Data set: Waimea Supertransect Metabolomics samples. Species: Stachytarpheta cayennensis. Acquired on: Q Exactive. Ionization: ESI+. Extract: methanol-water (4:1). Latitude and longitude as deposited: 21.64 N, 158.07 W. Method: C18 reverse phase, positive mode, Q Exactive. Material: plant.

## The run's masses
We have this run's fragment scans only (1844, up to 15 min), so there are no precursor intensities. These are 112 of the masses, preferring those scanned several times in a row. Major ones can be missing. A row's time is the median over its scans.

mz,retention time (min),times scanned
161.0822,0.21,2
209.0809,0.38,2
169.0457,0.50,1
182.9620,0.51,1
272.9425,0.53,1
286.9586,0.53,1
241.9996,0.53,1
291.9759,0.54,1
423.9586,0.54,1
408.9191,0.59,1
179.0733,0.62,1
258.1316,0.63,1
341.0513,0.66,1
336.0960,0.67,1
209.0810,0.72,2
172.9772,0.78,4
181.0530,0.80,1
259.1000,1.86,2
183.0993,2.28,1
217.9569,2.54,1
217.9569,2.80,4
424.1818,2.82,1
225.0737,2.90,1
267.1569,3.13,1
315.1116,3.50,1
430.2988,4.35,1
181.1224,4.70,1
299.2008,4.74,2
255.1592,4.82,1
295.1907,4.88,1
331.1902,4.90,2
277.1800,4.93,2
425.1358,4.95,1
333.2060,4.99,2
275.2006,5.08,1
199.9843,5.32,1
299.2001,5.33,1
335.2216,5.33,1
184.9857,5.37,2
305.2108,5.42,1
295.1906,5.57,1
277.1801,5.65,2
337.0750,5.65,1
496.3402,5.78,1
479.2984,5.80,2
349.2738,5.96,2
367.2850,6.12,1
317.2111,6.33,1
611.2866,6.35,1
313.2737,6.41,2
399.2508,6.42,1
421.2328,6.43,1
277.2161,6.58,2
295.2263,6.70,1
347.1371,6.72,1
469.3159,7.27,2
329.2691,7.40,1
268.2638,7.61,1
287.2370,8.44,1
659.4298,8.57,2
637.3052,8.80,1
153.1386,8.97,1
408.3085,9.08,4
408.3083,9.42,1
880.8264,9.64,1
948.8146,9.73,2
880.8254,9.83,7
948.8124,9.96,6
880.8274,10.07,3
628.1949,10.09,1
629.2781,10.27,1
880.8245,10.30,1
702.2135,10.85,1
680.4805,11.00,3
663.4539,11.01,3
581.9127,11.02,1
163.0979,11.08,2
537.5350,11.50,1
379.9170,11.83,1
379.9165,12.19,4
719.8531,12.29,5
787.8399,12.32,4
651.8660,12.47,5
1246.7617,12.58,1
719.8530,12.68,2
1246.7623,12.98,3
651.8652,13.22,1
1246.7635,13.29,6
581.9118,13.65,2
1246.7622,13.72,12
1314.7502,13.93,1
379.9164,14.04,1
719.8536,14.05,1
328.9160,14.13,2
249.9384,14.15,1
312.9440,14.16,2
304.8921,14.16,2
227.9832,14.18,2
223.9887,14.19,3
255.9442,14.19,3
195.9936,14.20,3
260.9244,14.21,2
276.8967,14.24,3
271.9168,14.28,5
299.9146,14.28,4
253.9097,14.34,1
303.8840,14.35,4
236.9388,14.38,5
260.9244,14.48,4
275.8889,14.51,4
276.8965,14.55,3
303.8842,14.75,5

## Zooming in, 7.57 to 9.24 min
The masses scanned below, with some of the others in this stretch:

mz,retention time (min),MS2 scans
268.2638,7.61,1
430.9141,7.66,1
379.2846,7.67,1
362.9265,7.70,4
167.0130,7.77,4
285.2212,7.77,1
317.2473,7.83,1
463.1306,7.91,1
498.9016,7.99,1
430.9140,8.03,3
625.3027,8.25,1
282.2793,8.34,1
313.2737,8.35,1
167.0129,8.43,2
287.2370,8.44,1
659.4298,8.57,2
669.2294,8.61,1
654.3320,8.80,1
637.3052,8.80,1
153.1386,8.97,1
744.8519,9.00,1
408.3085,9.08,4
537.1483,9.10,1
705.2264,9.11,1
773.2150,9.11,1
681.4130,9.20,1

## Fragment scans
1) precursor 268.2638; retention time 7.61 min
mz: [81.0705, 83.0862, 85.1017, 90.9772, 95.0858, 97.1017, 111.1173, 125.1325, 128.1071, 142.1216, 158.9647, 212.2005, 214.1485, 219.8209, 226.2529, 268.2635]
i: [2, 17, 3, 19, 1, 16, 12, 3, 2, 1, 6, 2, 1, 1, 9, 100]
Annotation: C17H34NO+; most likely C17H33NO as [M+H]+. No structure assigned.
Peak assignments: 268.2635 = precursor; 226.2529 = C15H32N+; 212.2005 = C13H26NO+; 128.1071 = C7H14NO+; 125.1325 = C9H17+; 111.1173 = C8H15+; 97.1017 = C7H13+; 95.0858 = C7H11+; 85.1017 = C6H13+; 83.0862 = C6H11+; 81.0705 = C6H9+

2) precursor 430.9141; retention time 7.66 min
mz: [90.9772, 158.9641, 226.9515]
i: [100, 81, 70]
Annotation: Reads as salt cluster ion.

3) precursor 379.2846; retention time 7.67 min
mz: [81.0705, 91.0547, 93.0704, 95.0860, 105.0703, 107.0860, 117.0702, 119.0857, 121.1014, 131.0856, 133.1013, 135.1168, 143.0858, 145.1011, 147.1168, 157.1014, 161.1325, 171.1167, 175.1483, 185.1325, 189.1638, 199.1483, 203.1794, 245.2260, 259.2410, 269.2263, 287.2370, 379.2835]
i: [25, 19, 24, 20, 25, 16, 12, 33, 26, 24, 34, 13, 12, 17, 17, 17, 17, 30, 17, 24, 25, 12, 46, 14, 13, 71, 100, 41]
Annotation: C23H39O4+; most likely C23H38O4 as [M+H]+. No structure assigned. Class: Glycerolipids.
Peak assignments: 379.2835 = precursor; 287.2370 = C20H31O+; 269.2263 = C20H29+; 245.2260 = C18H29+; 203.1794 = C15H23+; 199.1483 = C15H19+; 189.1638 = C14H21+; 185.1325 = C14H17+; 175.1483 = C13H19+; 171.1167 = C13H15+; 161.1325 = C12H17+; 157.1014 = C12H13+; 147.1168 = C11H15+; 145.1011 = C11H13+; 143.0858 = C11H11+; 135.1168 = C10H15+; 133.1013 = C10H13+; 131.0856 = C10H11+; 121.1014 = C9H13+; 119.0857 = C9H11+; 117.0702 = C9H9+; 107.0860 = C8H11+; 105.0703 = C8H9+; 95.0860 = C7H11+; 93.0704 = C7H9+; 91.0547 = C7H7+; 81.0705 = C6H9+

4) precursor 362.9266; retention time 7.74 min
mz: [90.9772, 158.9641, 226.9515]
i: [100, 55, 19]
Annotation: Reads as salt cluster ion.

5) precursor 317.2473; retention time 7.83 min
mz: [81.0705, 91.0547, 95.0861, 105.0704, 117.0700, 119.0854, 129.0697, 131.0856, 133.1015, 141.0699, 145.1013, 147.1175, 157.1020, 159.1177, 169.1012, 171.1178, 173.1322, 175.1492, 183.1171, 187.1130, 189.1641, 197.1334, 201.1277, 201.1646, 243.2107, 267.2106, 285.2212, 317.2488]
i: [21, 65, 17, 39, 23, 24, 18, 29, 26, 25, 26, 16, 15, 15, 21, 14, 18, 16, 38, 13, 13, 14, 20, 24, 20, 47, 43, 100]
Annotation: C21H33O2+; most likely C21H32O2 as [M+H]+. No structure assigned.
Peak assignments: 317.2488 = precursor; 285.2212 = C20H29O+; 267.2106 = C20H27+; 243.2107 = C18H27+; 201.1646 = C15H21+; 201.1277 = C14H17O+; 189.1641 = C14H21+; 187.1130 = C13H15O+; 175.1492 = C13H19+; 173.1322 = C13H17+; 171.1178 = C13H15+; 169.1012 = C13H13+; 159.1177 = C12H15+; 157.1020 = C12H13+; 147.1175 = C11H15+; 145.1013 = C11H13+; 141.0699 = C11H9+; 133.1015 = C10H13+; 131.0856 = C10H11+; 129.0697 = C10H9+; 119.0854 = C9H11+; 117.0700 = C9H9+; 105.0704 = C8H9+; 95.0861 = C7H11+; 91.0547 = C7H7+; 81.0705 = C6H9+

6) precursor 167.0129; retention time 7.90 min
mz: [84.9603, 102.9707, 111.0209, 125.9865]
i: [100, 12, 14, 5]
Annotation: Reads as inorganic or metal-containing ion.

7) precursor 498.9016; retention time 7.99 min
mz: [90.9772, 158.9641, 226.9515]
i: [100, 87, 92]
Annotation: Reads as salt cluster ion.

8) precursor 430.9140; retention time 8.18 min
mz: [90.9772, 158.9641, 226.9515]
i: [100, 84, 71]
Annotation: Reads as salt cluster ion.

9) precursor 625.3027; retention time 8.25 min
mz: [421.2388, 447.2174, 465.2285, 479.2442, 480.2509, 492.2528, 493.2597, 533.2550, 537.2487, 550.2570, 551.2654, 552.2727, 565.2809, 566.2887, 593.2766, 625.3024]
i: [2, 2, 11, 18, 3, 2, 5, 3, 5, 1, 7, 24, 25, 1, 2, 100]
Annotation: C36H41N4O6+; most likely C36H40N4O6 as [M+H]+. No structure assigned. Class: Tetrapyrroles and derivatives.
Peak assignments: 625.3024 = precursor; 593.2766 = C35H37N4O5+; 565.2809 = C34H37N4O4+; 552.2727 = C33H36N4O4+•; 551.2654 = C33H35N4O4+; 533.2550 = C33H33N4O3+; 480.2509 = C27H34N3O5+
Ranked candidates for C36H40N4O6 [M+H]+: 0.10 COC(=O)CCC1=C(C)c2cc3[nH]c(cc3C)cc3[nH]c(cc4nc(cc1n2)C(CCC(=O)OC)=C4C)c(CCC(=O)OC)c3C; 0.03 COC(=O)CCC1=C(C)c2cc3[nH]c(cc4[nH]c(cc5nc(cc1n2)C(CCC(=O)OC)=C5C)c(=C(C)O)c4C)c(=C(C)O)c3C; 0.87 not listed

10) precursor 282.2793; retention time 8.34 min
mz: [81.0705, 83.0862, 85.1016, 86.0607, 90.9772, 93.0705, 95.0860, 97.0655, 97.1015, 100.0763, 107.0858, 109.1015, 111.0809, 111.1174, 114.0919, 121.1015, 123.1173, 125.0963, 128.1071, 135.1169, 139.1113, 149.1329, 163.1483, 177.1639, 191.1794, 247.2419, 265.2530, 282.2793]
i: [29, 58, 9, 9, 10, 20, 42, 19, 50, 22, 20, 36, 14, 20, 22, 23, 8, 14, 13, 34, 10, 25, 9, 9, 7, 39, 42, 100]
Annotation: Tentatively the lipid FA 18:1 amide (C18H35NO, [M+H]+).
Peak assignments: 282.2793 = precursor; 265.2530 = C18H33O+; 247.2419 = C18H31+; 149.1329 = C11H17+; 139.1113 = C9H15O+; 135.1169 = C10H15+; 128.1071 = C7H14NO+; 125.0963 = C8H13O+; 123.1173 = C9H15+; 121.1015 = C9H13+; 114.0919 = C6H12NO+; 111.1174 = C8H15+; 111.0809 = C7H11O+; 109.1015 = C8H13+; 107.0858 = C8H11+; 100.0763 = C5H10NO+; 97.1015 = C7H13+; 97.0655 = C6H9O+; 95.0860 = C7H11+; 93.0705 = C7H9+; 86.0607 = C4H8NO+; 85.1016 = C6H13+; 83.0862 = C6H11+; 81.0705 = C6H9+

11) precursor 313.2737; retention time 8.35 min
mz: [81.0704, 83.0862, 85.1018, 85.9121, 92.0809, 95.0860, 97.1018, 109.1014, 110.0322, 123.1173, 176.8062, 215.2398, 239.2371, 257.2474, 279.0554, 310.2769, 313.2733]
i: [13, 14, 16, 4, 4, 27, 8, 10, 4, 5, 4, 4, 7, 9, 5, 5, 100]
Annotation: Probably MG 16:0, C19H38O4, as [M+H-H2O]+.
Peak assignments: 313.2733 = precursor; 257.2474 = C16H33O2+; 239.2371 = C16H31O+; 123.1173 = C9H15+; 109.1014 = C8H13+; 97.1018 = C7H13+; 95.0860 = C7H11+; 85.1018 = C6H13+; 83.0862 = C6H11+; 81.0704 = C6H9+

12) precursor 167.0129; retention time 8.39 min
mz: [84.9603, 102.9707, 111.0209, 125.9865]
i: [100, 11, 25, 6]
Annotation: Reads as inorganic or metal-containing ion.

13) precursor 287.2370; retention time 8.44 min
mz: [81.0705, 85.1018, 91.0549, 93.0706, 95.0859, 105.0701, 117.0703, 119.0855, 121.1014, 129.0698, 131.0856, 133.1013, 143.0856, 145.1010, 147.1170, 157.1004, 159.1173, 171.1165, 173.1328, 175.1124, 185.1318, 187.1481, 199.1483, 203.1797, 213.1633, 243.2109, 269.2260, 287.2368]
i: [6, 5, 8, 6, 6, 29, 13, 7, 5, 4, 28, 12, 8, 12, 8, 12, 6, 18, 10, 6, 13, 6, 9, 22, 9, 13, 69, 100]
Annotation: Composition C20H31O+; not identified further.
Peak assignments: 287.2368 = precursor; 269.2260 = C20H29+; 243.2109 = C18H27+; 203.1797 = C15H23+; 199.1483 = C15H19+; 187.1481 = C14H19+; 175.1124 = C12H15O+; 173.1328 = C13H17+; 171.1165 = C13H15+; 159.1173 = C12H15+; 147.1170 = C11H15+; 145.1010 = C11H13+; 143.0856 = C11H11+; 133.1013 = C10H13+; 131.0856 = C10H11+; 129.0698 = C10H9+; 121.1014 = C9H13+; 119.0855 = C9H11+; 117.0703 = C9H9+; 105.0701 = C8H9+; 95.0859 = C7H11+; 93.0706 = C7H9+; 91.0549 = C7H7+; 85.1018 = C6H13+; 81.0705 = C6H9+

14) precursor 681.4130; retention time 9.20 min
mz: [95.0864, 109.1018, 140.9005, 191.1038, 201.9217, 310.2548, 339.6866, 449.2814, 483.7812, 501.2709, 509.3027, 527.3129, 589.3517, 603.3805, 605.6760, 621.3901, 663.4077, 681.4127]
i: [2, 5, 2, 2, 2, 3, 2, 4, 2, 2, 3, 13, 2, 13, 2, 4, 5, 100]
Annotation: C42H58NaO6+; most likely C42H58O6 as [M+Na]+. No structure assigned.
Peak assignments: 681.4127 = precursor; 603.3805 = C40H52NaO3+; 527.3129 = C33H44NaO4+; 509.3027 = C33H42NaO3+; 449.2814 = C31H38NaO+; 191.1038 = C10H16NaO2+; 109.1018 = C8H13+; 95.0864 = C7H11+

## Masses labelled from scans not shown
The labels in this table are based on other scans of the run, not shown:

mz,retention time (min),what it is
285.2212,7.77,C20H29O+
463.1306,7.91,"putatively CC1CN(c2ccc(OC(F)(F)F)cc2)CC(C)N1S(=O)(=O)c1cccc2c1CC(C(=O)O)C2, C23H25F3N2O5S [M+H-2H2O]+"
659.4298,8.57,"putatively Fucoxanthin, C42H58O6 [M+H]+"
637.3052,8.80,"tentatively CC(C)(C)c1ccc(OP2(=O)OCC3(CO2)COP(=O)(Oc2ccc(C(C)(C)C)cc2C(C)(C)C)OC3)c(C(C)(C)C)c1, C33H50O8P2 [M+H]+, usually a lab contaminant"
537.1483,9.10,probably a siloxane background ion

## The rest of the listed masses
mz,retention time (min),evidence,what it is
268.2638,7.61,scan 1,probably C17H33NO [M+H]+
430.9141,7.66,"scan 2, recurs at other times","probably a salt cluster ion (perhaps background, or a peak's tail)"
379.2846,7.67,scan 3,probably C23H38O4 [M+H]+
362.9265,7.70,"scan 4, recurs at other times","probably a salt cluster ion (perhaps background, or a peak's tail)"
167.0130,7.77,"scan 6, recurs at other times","probably an inorganic or metal-containing ion (perhaps background, or a peak's tail)"
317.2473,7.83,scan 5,probably C21H32O2 [M+H]+
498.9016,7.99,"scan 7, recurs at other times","probably a salt cluster ion (perhaps background, or a peak's tail)"
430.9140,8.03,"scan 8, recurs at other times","probably a salt cluster ion (perhaps background, or a peak's tail)"
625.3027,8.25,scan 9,probably C36H40N4O6 [M+H]+
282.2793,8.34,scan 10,"tentatively FA 18:1 amide, C18H35NO [M+H]+, usually a lab contaminant"
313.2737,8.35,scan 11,"likely MG 16:0, C19H38O4 [M+H-H2O]+"
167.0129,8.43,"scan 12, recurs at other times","probably an inorganic or metal-containing ion (perhaps background, or a peak's tail)"
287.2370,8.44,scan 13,C20H31O+
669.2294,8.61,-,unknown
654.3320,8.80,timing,"probably [M+NH4]+ of the molecule that gives 637.3052 (C33H50O8P2), usually a lab contaminant"
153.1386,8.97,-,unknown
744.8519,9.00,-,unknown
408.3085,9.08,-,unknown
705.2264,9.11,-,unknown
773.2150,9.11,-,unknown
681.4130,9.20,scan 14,probably C42H58O6 [M+Na]+

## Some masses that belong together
- At 8.80 min, 2 masses probably come from one molecule, tentatively CC(C)(C)c1ccc(OP2(=O)OCC3(CO2)COP(=O)(Oc2ccc(C(C)(C)C)cc2C(C)(C)C)OC3)c(C(C)(C)C)c1 (C33H50O8P2), usually a lab contaminant: 637.3052 [M+H]+ and 654.3320 [M+NH4]+.